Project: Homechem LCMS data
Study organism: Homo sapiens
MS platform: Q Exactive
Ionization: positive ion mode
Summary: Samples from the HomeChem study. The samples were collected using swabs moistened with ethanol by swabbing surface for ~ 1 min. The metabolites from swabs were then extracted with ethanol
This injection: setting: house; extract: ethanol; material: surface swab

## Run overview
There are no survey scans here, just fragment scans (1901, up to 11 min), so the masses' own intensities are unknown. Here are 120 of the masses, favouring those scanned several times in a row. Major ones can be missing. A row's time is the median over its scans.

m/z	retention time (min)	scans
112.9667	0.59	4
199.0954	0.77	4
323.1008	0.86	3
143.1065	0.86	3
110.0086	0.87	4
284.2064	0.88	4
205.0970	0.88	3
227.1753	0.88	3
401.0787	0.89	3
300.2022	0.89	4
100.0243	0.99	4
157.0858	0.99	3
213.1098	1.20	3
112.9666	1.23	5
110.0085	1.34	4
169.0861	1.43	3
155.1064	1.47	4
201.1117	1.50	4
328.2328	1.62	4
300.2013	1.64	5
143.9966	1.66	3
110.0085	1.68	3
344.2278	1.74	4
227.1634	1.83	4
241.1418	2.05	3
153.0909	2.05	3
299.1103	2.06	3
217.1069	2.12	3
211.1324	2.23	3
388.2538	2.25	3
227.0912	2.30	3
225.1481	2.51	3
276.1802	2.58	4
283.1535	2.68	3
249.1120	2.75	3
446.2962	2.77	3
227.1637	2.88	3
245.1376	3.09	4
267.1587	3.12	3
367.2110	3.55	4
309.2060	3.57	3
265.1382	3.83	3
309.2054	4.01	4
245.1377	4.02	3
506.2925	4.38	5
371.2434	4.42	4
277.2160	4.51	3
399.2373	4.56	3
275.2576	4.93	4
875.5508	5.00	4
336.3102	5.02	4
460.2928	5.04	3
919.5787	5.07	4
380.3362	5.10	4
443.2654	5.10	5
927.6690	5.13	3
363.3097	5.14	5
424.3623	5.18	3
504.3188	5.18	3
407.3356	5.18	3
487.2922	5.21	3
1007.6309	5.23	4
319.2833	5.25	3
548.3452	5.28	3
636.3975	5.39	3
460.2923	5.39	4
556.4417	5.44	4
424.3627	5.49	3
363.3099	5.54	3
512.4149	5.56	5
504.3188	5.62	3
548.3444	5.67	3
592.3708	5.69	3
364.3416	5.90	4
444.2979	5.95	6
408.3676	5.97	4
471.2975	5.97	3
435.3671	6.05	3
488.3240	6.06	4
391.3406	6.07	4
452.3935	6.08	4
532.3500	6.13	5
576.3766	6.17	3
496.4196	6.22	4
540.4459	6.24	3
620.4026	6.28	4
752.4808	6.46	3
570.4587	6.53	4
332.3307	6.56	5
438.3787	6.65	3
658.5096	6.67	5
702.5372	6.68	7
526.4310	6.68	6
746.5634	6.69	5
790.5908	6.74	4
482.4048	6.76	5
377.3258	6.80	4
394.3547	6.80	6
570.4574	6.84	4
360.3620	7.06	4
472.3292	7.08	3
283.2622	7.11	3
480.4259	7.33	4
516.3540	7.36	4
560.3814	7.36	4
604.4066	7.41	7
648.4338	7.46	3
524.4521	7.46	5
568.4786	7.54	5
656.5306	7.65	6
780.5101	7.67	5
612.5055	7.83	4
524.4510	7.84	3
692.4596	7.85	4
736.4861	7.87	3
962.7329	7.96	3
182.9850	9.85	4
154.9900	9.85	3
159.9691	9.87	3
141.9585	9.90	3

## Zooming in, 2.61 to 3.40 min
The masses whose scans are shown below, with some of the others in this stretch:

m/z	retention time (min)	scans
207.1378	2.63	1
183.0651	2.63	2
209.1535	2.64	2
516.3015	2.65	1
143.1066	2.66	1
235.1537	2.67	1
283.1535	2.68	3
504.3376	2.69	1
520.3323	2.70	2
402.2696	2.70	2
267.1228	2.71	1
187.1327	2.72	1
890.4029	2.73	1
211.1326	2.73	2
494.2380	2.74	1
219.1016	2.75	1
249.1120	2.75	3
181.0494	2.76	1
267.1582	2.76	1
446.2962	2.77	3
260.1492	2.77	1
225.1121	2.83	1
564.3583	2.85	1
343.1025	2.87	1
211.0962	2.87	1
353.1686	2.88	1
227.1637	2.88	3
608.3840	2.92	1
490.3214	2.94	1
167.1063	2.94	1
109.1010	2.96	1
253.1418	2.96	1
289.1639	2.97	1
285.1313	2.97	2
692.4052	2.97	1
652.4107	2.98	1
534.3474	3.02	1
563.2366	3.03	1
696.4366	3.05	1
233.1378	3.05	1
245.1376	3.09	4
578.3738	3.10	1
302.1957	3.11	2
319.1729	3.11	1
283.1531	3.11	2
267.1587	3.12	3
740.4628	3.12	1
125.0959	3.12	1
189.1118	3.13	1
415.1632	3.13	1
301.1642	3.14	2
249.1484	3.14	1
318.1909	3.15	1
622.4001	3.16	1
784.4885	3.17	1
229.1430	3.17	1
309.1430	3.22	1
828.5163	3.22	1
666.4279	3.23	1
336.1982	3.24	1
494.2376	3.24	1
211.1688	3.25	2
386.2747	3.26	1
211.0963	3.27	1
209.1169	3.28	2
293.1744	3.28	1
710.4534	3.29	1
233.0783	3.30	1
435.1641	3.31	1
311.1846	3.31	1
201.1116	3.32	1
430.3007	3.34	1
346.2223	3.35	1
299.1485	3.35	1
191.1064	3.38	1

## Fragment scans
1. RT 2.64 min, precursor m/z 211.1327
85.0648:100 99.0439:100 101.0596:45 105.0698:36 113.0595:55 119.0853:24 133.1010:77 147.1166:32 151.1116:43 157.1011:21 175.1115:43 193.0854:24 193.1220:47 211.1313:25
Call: Ion formula C12H19O3+; adduct and structure open.
Peak formulas, by exact mass: 85.0648: C5H9O+ | 99.0439: C5H7O2+ | 101.0596: C5H9O2+ | 105.0698: C8H9+ | 113.0595: C6H9O2+ | 119.0853: C9H11+ | 133.1010: C10H13+ | 147.1166: C11H15+ | 151.1116: C10H15O+ | 157.1011: C12H13+ | 175.1115: C12H15O+ | 193.1220: C12H17O2+ | 211.1313: C12H19O3+ (precursor)

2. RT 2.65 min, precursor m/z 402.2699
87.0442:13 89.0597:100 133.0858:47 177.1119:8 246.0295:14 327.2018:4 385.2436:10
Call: C17H40NO9+; most likely C17H36O9 as [M+NH4]+. No structure assigned. Likely class: Organooxygen compounds.
Peak formulas, by exact mass: 87.0442: C4H7O2+ | 89.0597: C4H9O2+ | 133.0858: C6H13O3+ | 177.1119: C8H17O4+ | 327.2018: C14H31O8+ | 385.2436: C17H37O9+
Possible structures for C17H36O9 [M+NH4]+ (probability): COCCOCCOCCOCCOCCOCCOCCOCCO, p=0.23 | OCCOCCOCCOCCCOCCOCCOCCOCCO (in silico), p=0.06 | OCCOCCOCCCOCCOCCOCCOCCOCCO (in silico), p=0.03 | none of these, p=0.68

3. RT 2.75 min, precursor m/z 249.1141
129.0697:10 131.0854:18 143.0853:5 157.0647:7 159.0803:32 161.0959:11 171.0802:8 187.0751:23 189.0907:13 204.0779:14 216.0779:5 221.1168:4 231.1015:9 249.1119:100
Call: By mass alone: 143.0853 C11H11+, 131.0854 C10H11+, 129.0697 C10H9+.

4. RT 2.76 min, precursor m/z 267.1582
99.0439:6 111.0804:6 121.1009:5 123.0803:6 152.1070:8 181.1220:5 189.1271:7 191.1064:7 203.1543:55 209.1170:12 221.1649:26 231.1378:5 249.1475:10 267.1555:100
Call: Neutral losses: H2O to 249.1475. By mass alone: 123.0803 C8H11O+, 121.1009 C9H13+, 111.0804 C7H11O+, 99.0439 C5H7O2+.

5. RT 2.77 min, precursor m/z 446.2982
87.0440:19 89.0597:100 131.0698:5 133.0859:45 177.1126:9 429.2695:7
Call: By mass alone: 133.0859 C6H13O3+, 89.0597 C4H9O2+, 87.0440 C4H7O2+. Often a marker: 133.0859 (polyethylene glycol unit), 89.0597 (polyethylene glycol unit); isomers are possible.

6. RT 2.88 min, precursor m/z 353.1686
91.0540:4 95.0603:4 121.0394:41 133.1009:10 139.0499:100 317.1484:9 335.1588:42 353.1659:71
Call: Neutral losses: H2O to 335.1588. By mass alone: 139.0499 C6H7N2O2+, 133.1009 C10H13+.

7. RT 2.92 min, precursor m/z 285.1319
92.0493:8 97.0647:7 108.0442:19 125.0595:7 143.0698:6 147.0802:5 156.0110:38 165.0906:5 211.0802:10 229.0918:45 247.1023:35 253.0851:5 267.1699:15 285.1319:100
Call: By mass alone: 143.0698 C7H11O3+, 125.0595 C7H9O2+, 108.0442 C6H6NO+, 97.0647 C6H9O+, 92.0493 C6H6N+.

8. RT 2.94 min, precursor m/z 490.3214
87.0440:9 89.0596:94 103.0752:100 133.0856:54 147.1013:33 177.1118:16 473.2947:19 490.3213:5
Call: [M+NH4]+ of C21H44O11, probably COCCOCCOCCOCCOCCOCCOCCOCCOCCOCCO. Likely class: Organooxygen compounds.
Peak formulas, by exact mass: 87.0440: C4H7O2+ | 89.0596: C4H9O2+ | 103.0752: C5H11O2+ from *CCOCCOC | 133.0856: C6H13O3+ | 147.1013: C7H15O3+ from *CCOCCOCCOC | 177.1118: C8H17O4+ | 473.2947: C21H45O11+ | 490.3213: C21H48NO11+ (precursor)
Possible structures for C21H44O11 [M+NH4]+ (probability): COCCOCCOCCOCCOCCOCCOCCOCCOCCOCCO, p=0.75 | none of these, p=0.25

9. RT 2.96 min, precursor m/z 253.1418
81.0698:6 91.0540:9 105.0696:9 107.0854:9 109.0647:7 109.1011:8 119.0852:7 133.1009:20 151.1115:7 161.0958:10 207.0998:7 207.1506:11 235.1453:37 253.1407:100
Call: Neutral losses: C2H6O to 207.0998. By mass alone: 151.1115 C10H15O+, 133.1009 C10H13+, 119.0852 C9H11+, 109.1011 C8H13+, 109.0647 C7H9O+, 107.0854 C8H11+, 105.0696 C8H9+, 91.0540 C7H7+, 81.0698 C6H9+. Often a marker: 91.0540 (benzyl or tropylium); isomers are possible.

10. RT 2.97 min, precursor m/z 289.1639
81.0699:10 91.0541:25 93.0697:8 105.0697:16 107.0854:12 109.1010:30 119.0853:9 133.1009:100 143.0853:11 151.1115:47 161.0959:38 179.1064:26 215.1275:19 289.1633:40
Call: Tentatively the lipid MG 11:2;O2 (C14H24O6, [M+H]+).
Peak formulas, by exact mass: 81.0699: C6H9+ | 91.0541: C7H7+ | 93.0697: C7H9+ | 105.0697: C8H9+ | 107.0854: C8H11+ | 109.1010: C8H13+ | 119.0853: C9H11+ | 133.1009: C10H13+ | 143.0853: C11H11+ | 151.1115: C10H15O+ | 161.0959: C11H13O+ | 179.1064: C11H15O2+ | 215.1275: C11H19O4+ | 289.1633: C14H25O6+ (precursor)

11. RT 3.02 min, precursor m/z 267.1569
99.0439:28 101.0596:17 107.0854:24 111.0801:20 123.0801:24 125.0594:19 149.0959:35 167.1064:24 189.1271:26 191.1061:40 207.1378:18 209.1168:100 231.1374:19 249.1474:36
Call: Best ion formula, uncertain: C13H24NaO4+. This scan alone may not settle the call.
Peak formulas, by exact mass: 99.0439: C5H7O2+ | 101.0596: C5H9O2+ | 107.0854: C8H11+ | 111.0801: C7H11O+ | 123.0801: C8H11O+ | 125.0594: C7H9O2+ | 149.0959: C10H13O+ | 167.1064: C10H15O2+ | 189.1271: C13H17O+ | 207.1378: C13H19O2+

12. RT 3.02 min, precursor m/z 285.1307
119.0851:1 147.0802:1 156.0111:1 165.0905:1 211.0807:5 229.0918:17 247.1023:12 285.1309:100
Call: Best ion formula, uncertain: C12H22NaO6+. This ion alone may not settle the call.

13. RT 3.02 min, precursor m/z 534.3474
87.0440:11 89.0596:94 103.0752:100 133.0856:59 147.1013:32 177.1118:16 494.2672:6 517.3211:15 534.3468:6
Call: [M+NH4]+ of C23H48O12, probably COCCOCCOCCOCCOCCOCCOCCOCCOCCOCCOCCO. Likely class: Organooxygen compounds.
Peak formulas, by exact mass: 87.0440: C4H7O2+ | 89.0596: C4H9O2+ | 103.0752: C5H11O2+ from *CCOCCOC | 133.0856: C6H13O3+ | 147.1013: C7H15O3+ from *CCOCCOCCOC | 177.1118: C8H17O4+ | 517.3211: C23H49O12+ | 534.3468: C23H52NO12+ (precursor)
Possible structures for C23H48O12 [M+NH4]+ (probability): COCCOCCOCCOCCOCCOCCOCCOCCOCCOCCOCCO, p=0.77 | none of these, p=0.23

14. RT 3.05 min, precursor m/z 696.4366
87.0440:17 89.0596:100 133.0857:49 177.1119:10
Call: [M+NH4]+ of C30H62O16, probably HO-PEG15-OH, OCCOCCOCCOCCOCCOCCOCCOCCOCCOCCOCCOCCOCCOCCOCCO. Likely class: Organooxygen compounds.
Peak formulas, by exact mass: 87.0440: C4H7O2+ | 89.0596: C4H9O2+ from *CCOCCO | 133.0857: C6H13O3+ from *CCOCCOCCO | 177.1119: C8H17O4+ from *CCOCCOCCOCCO
Possible structures for C30H62O16 [M+NH4]+ (probability): HO-PEG15-OH, OCCOCCOCCOCCOCCOCCOCCOCCOCCOCCOCCOCCOCCOCCOCCO, p=0.89 | none of these, p=0.11

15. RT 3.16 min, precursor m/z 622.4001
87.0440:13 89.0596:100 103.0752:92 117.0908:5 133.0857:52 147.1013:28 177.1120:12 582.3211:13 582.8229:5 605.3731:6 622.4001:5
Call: Tentatively COCCOCCOCCOCCOCCOCCOCCOCCOCCOCCOCCOCCOCCO (C27H56O14, [M+NH4]+). Likely class: Organooxygen compounds.
Peak formulas, by exact mass: 87.0440: C4H7O2+ | 89.0596: C4H9O2+ | 103.0752: C5H11O2+ | 117.0908: C6H13O2+ | 133.0857: C6H13O3+ | 147.1013: C7H15O3+ | 177.1120: C8H17O4+ | 605.3731: C27H57O14+ | 622.4001: C27H60NO14+ (precursor)
Possible structures for C27H56O14 [M+NH4]+ (probability): COCCOCCOCCOCCOCCOCCOCCOCCOCCOCCOCCOCCOCCO, p=0.64 | none of these, p=0.36

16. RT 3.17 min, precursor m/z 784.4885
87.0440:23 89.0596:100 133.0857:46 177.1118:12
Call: [M+NH4]+ of C34H70O18, probably HO-PEG17-OH, OCCOCCOCCOCCOCCOCCOCCOCCOCCOCCOCCOCCOCCOCCOCCOCCOCCO. Likely class: Organooxygen compounds.
Peak formulas, by exact mass: 87.0440: C4H7O2+ | 89.0596: C4H9O2+ from *CCOCCO | 133.0857: C6H13O3+ from *CCOCCOCCO | 177.1118: C8H17O4+ from *CCOCCOCCOCCO
Possible structures for C34H70O18 [M+NH4]+ (probability): HO-PEG17-OH, OCCOCCOCCOCCOCCOCCOCCOCCOCCOCCOCCOCCOCCOCCOCCOCCOCCO, p=0.87 | none of these, p=0.13

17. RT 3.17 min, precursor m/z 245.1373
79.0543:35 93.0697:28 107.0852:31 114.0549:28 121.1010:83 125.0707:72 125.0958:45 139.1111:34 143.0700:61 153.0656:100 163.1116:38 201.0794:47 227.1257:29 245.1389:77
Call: Best ion formula, uncertain: C12H21O5+.
Peak formulas, by exact mass: 79.0543: C6H7+ | 93.0697: C7H9+ | 107.0852: C8H11+ | 121.1010: C9H13+ | 125.0958: C8H13O+ | 139.1111: C9H15O+ | 143.0700: C7H11O3+ | 163.1116: C11H15O+ | 245.1389: C12H21O5+ (precursor)

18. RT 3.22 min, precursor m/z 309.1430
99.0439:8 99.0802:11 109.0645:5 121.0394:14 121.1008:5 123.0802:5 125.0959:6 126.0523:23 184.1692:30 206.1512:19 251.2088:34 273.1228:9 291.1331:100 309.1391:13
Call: C15H21N2O5+; most likely C15H20N2O5 as [M+H]+. No structure assigned. This scan alone may not settle the call.
Peak formulas, by exact mass: 99.0439: C5H7O2+ | 99.0802: C6H11O+ | 109.0645: C7H9O+ | 121.0394: C6H5N2O+ | 121.1008: C9H13+ | 123.0802: C8H11O+ | 125.0959: C8H13O+ | 273.1228: C15H17N2O3+ | 291.1331: C15H19N2O4+

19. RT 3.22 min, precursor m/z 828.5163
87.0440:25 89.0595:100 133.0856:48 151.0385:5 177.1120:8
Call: Tentatively OCCOCCOCCOCCOCCOCCOCCOCCOCCOCCOCCOCCOCCOCCOCCOCCOCCOCCO (C36H74O19, [M+NH4]+). Likely class: Organooxygen compounds.
Peak formulas, by exact mass: 87.0440: C4H7O2+ | 89.0595: C4H9O2+ | 133.0856: C6H13O3+ | 151.0385: C8H7O3+ | 177.1120: C8H17O4+
Possible structures for C36H74O19 [M+NH4]+ (probability): OCCOCCOCCOCCOCCOCCOCCOCCOCCOCCOCCOCCOCCOCCOCCOCCOCCOCCO, p=0.69 | none of these, p=0.31

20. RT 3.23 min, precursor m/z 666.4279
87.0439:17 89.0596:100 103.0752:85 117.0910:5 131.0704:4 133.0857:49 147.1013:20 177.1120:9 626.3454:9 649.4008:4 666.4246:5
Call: [M+NH4]+ of C29H60O15, probably COCCOCCOCCOCCOCCOCCOCCOCCOCCOCCOCCOCCOCCOCCO. Likely class: Organooxygen compounds.
Peak formulas, by exact mass: 87.0439: C4H7O2+ | 89.0596: C4H9O2+ | 103.0752: C5H11O2+ from *CCOCCOC | 117.0910: C6H13O2+ | 131.0704: C6H11O3+ | 133.0857: C6H13O3+ | 147.1013: C7H15O3+ from *CCOCCOCCOC | 177.1120: C8H17O4+ | 649.4008: C29H61O15+ | 666.4246: C29H64NO15+ (precursor)
Possible structures for C29H60O15 [M+NH4]+ (probability): COCCOCCOCCOCCOCCOCCOCCOCCOCCOCCOCCOCCOCCOCCO, p=0.71 | none of these, p=0.29

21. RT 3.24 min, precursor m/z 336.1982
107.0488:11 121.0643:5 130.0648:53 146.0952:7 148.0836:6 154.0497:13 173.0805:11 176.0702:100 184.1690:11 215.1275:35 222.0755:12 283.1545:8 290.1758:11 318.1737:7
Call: By mass alone: 130.0648 C9H8N+, 107.0488 C7H7O+. Often a marker: 130.0648 (indole methylene); isomers are possible.

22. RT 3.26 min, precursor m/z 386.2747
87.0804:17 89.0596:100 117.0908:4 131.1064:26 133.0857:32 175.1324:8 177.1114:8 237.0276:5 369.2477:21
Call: Tentatively CCCOCCOCCOCCOCCOCCOCCOCCO (C17H36O8, [M+NH4]+). Likely class: Organooxygen compounds.
Peak formulas, by exact mass: 87.0804: C5H11O+ | 89.0596: C4H9O2+ | 117.0908: C6H13O2+ | 131.1064: C7H15O2+ | 133.0857: C6H13O3+ | 175.1324: C9H19O3+ | 177.1114: C8H17O4+ | 369.2477: C17H37O8+
Possible structures for C17H36O8 [M+NH4]+ (probability): CCCOCCOCCOCCOCCOCCOCCOCCO, p=0.63 | CC(C)OCCOCCOCCOCCOCCOCCOCCO, p=0.06 | none of these, p=0.31

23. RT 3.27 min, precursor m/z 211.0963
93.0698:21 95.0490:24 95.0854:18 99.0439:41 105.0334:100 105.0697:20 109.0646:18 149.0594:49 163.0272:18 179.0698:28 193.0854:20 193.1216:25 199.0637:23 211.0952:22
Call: Tentatively 2-(2-Hydroxyethoxy)ethyl benzoate, O=C(OCCOCCO)c1ccccc1 (C11H14O4, [M+H]+). Likely class: Benzene and substituted derivatives.
Peak formulas, by exact mass: 93.0698: C7H9+ | 95.0490: C6H7O+ | 95.0854: C7H11+ | 99.0439: C5H7O2+ | 105.0334: C7H5O+ | 105.0697: C8H9+ | 109.0646: C7H9O+ | 149.0594: C9H9O2+ | 179.0698: C10H11O3+ | 193.0854: C11H13O3+ | 211.0952: C11H15O4+ (precursor)
Possible structures for C11H14O4 [M+H]+ (probability): 2-(2-Hydroxyethoxy)ethyl benzoate, O=C(OCCOCCO)c1ccccc1, p=0.53 | none of these, p=0.47

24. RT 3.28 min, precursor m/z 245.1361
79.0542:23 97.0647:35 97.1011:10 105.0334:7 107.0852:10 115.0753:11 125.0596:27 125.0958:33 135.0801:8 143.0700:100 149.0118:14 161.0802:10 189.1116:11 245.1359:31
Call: By mass alone: 125.0958 C8H13O+, 107.0852 C8H11+, 79.0542 C6H7+. Candidate ion formulas, none certain: C10H22NaO5+ 0.10.

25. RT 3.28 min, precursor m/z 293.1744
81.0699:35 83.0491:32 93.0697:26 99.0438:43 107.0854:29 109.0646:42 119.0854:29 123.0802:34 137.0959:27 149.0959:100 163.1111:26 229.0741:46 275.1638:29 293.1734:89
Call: Ion formula C17H25O4+; adduct and structure open. This scan alone may not settle the call.
Peak formulas, by exact mass: 81.0699: C6H9+ | 83.0491: C5H7O+ | 93.0697: C7H9+ | 99.0438: C5H7O2+ | 107.0854: C8H11+ | 109.0646: C7H9O+ | 119.0854: C9H11+ | 123.0802: C8H11O+ | 137.0959: C9H13O+ | 149.0959: C10H13O+ | 163.1111: C11H15O+ | 275.1638: C17H23O3+ | 293.1734: C17H25O4+ (precursor)

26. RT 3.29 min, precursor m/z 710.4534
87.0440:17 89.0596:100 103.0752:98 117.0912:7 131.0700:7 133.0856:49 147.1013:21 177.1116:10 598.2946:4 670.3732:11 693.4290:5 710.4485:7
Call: Tentatively COCCOCCOCCOCCOCCOCCOCCOCCOCCOCCOCCOCCOCCOCCOCCO (C31H64O16, [M+NH4]+). Likely class: Organooxygen compounds.
Peak formulas, by exact mass: 87.0440: C4H7O2+ | 89.0596: C4H9O2+ | 103.0752: C5H11O2+ | 117.0912: C6H13O2+ | 131.0700: C6H11O3+ | 133.0856: C6H13O3+ | 147.1013: C7H15O3+ | 177.1116: C8H17O4+ | 710.4485: C31H68NO16+ (precursor)
Possible structures for C31H64O16 [M+NH4]+ (probability): COCCOCCOCCOCCOCCOCCOCCOCCOCCOCCOCCOCCOCCOCCOCCO, p=0.61 | none of these, p=0.39

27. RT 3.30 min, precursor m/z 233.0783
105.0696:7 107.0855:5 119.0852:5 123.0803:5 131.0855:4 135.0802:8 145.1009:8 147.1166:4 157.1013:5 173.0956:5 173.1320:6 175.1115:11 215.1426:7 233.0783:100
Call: Elutes with scan 23, and together they fit one molecule, C11H14O4, as [M+H]+ there and [M+Na]+ here. The ion is then C11H14NaO4+.
Peak formulas, by exact mass: 105.0696: C8H9+ | 107.0855: C8H11+ | 119.0852: C9H11+ | 123.0803: C8H11O+ | 131.0855: C10H11+ | 135.0802: C9H11O+ | 233.0783: C11H14NaO4+ (precursor)

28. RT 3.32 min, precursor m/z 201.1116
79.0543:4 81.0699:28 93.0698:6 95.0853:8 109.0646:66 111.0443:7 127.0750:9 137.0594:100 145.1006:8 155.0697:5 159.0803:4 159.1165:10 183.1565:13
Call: C10H17O4+; most likely C10H16O4 as [M+H]+. No structure assigned.
Peak formulas, by exact mass: 79.0543: C6H7+ | 81.0699: C6H9+ | 93.0698: C7H9+ | 95.0853: C7H11+ | 109.0646: C7H9O+ | 111.0443: C6H7O2+ | 127.0750: C7H11O2+ | 137.0594: C8H9O2+ | 155.0697: C8H11O3+

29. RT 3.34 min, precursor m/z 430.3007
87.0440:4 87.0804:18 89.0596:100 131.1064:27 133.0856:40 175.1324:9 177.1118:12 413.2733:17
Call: Tentatively CCCOCCOCCOCCOCCOCCOCCOCCOCCO (C19H40O9, [M+NH4]+). Likely class: Organooxygen compounds.
Peak formulas, by exact mass: 87.0440: C4H7O2+ | 87.0804: C5H11O+ | 89.0596: C4H9O2+ | 131.1064: C7H15O2+ | 133.0856: C6H13O3+ | 175.1324: C9H19O3+ | 177.1118: C8H17O4+ | 413.2733: C19H41O9+
Possible structures for C19H40O9 [M+NH4]+ (probability): CCCOCCOCCOCCOCCOCCOCCOCCOCCO, p=0.55 | CC(C)OCCOCCOCCOCCOCCOCCOCCOCCO, p=0.07 | none of these, p=0.38

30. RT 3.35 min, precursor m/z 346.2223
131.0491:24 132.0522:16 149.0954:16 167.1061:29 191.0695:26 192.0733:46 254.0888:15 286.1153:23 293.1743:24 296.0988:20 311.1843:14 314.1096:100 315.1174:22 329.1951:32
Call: C17H32NO6+; most likely C17H28O6 as [M+NH4]+. No structure assigned. Much of the strong signal is not assigned to this ion.

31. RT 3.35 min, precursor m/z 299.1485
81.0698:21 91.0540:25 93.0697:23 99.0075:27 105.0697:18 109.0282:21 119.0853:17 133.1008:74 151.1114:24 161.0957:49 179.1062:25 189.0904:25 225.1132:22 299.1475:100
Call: C15H23O6+; most likely C15H22O6 as [M+H]+. No structure assigned.
Peak formulas, by exact mass: 81.0698: C6H9+ | 91.0540: C7H7+ | 93.0697: C7H9+ | 99.0075: C4H3O3+ | 105.0697: C8H9+ | 109.0282: C6H5O2+ | 119.0853: C9H11+ | 133.1008: C10H13+ | 151.1114: C10H15O+ | 161.0957: C11H13O+ | 179.1062: C11H15O2+ | 189.0904: C12H13O2+ | 299.1475: C15H23O6+ (precursor)

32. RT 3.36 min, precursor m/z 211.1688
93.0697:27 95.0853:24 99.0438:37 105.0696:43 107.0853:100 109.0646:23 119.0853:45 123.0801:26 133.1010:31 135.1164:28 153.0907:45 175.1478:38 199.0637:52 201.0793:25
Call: C13H23O2+; most likely C13H22O2 as [M+H]+. No structure assigned.
Peak formulas, by exact mass: 93.0697: C7H9+ | 95.0853: C7H11+ | 99.0438: C5H7O2+ | 105.0696: C8H9+ | 107.0853: C8H11+ | 109.0646: C7H9O+ | 123.0801: C8H11O+ | 133.1010: C10H13+ | 135.1164: C10H15+ | 153.0907: C9H13O2+ | 175.1478: C13H19+

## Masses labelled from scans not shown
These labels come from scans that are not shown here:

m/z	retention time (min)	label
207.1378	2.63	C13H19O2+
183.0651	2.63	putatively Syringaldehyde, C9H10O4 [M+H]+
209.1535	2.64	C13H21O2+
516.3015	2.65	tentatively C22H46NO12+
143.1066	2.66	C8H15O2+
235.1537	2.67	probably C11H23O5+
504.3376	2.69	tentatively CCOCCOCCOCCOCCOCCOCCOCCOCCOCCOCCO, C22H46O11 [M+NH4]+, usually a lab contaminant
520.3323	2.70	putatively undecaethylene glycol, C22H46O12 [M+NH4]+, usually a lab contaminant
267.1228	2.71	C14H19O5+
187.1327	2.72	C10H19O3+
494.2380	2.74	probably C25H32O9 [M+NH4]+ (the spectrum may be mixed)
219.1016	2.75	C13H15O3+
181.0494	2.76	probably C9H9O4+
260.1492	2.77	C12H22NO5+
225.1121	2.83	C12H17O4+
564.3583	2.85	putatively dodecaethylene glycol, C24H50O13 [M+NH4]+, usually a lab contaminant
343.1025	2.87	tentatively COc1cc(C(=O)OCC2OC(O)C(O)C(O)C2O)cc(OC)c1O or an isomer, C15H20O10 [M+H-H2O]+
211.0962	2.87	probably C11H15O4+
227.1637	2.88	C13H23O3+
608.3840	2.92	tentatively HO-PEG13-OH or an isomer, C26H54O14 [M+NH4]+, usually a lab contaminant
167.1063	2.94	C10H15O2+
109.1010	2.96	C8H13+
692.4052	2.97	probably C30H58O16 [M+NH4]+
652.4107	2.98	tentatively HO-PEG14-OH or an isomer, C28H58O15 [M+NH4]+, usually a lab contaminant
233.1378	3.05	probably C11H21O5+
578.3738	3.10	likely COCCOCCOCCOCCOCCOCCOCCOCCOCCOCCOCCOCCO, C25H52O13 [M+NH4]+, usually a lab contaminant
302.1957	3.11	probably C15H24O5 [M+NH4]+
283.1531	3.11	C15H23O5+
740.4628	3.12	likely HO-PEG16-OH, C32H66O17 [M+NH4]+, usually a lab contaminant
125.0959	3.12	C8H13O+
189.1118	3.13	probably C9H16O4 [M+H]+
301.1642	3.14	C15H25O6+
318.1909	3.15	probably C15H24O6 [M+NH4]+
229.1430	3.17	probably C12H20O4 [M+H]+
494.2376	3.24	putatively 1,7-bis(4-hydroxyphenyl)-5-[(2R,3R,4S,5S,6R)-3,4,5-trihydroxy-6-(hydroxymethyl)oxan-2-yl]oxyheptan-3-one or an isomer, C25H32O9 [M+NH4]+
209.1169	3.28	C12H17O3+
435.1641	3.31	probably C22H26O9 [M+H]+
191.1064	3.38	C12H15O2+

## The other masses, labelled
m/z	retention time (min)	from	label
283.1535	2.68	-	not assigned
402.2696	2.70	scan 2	probably C17H36O9 [M+NH4]+, in a PEG-type series, so probably a contaminant
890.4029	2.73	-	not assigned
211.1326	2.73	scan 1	C12H19O3+
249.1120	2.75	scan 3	not assigned
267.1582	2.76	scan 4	not assigned
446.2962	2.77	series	probably a PEG-type polymer or detergent, one of a series with steps of C2H4O
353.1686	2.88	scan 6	not assigned
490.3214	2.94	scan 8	likely COCCOCCOCCOCCOCCOCCOCCOCCOCCOCCO, C21H44O11 [M+NH4]+, usually a lab contaminant
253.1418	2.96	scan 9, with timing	probably [M+H-2H2O]+ of the molecule that gives 289.1639 (tentatively MG 11:2;O2)
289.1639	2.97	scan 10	tentatively MG 11:2;O2, C14H24O6 [M+H]+
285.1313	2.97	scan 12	tentatively C12H22NaO6+
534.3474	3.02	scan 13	likely COCCOCCOCCOCCOCCOCCOCCOCCOCCOCCOCCO, C23H48O12 [M+NH4]+, usually a lab contaminant
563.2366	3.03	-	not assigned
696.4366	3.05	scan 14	likely HO-PEG15-OH, C30H62O16 [M+NH4]+, usually a lab contaminant
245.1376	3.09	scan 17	tentatively C12H21O5+
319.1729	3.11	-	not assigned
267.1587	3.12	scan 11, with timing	tentatively C13H24NaO4+, though it may just be [M+H-H2O]+ of the molecule that gives 302.1957 (C15H24O5)
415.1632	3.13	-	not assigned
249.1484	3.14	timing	probably [M+H-2H2O]+ of the molecule that gives 302.1957 (C15H24O5)
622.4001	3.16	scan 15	tentatively COCCOCCOCCOCCOCCOCCOCCOCCOCCOCCOCCOCCOCCO, C27H56O14 [M+NH4]+, usually a lab contaminant
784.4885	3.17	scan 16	likely HO-PEG17-OH, C34H70O18 [M+NH4]+, usually a lab contaminant
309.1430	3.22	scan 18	probably C15H20N2O5 [M+H]+
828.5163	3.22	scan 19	tentatively OCCOCCOCCOCCOCCOCCOCCOCCOCCOCCOCCOCCOCCOCCOCCOCCOCCOCCO, C36H74O19 [M+NH4]+, usually a lab contaminant
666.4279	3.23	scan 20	likely COCCOCCOCCOCCOCCOCCOCCOCCOCCOCCOCCOCCOCCOCCO, C29H60O15 [M+NH4]+, usually a lab contaminant
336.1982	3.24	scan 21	not assigned
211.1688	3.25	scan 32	probably C13H22O2 [M+H]+
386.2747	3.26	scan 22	tentatively CCCOCCOCCOCCOCCOCCOCCOCCO, C17H36O8 [M+NH4]+, usually a lab contaminant
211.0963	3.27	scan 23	tentatively 2-(2-Hydroxyethoxy)ethyl benzoate, C11H14O4 [M+H]+, usually a lab contaminant
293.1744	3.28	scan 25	probably C17H25O4+
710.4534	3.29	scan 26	tentatively COCCOCCOCCOCCOCCOCCOCCOCCOCCOCCOCCOCCOCCOCCOCCO, C31H64O16 [M+NH4]+, usually a lab contaminant
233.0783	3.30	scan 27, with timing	probably [M+Na]+ of the molecule that gives 211.0963 (tentatively 2-(2-Hydroxyethoxy)ethyl benzoate), usually a lab contaminant
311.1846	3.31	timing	probably [M+H-H2O]+ of the molecule that gives 346.2223 (C17H28O6)
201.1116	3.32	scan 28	probably C10H16O4 [M+H]+
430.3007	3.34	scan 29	tentatively CCCOCCOCCOCCOCCOCCOCCOCCOCCO, C19H40O9 [M+NH4]+, usually a lab contaminant
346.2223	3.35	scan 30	probably C17H28O6 [M+NH4]+ (the spectrum may be mixed)
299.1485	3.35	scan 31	probably C15H22O6 [M+H]+

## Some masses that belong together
- At 2.97 min, 2 masses probably come from one molecule, tentatively MG 11:2;O2 (C14H24O6): 289.1639 [M+H]+ and 253.1418 [M+H-2H2O]+.
- At 3.11 min, 2 masses probably come from one molecule, C15H24O5: 302.1957 [M+NH4]+ and 249.1484 [M+H-2H2O]+.
- At 3.27 min, 2 masses probably come from one molecule, tentatively 2-(2-Hydroxyethoxy)ethyl benzoate (C11H14O4), usually a lab contaminant: 211.0963 [M+H]+ and 233.0783 [M+Na]+.
- At 3.35 min, 2 masses probably come from one molecule, C17H28O6: 346.2223 [M+NH4]+ and 311.1846 [M+H-H2O]+.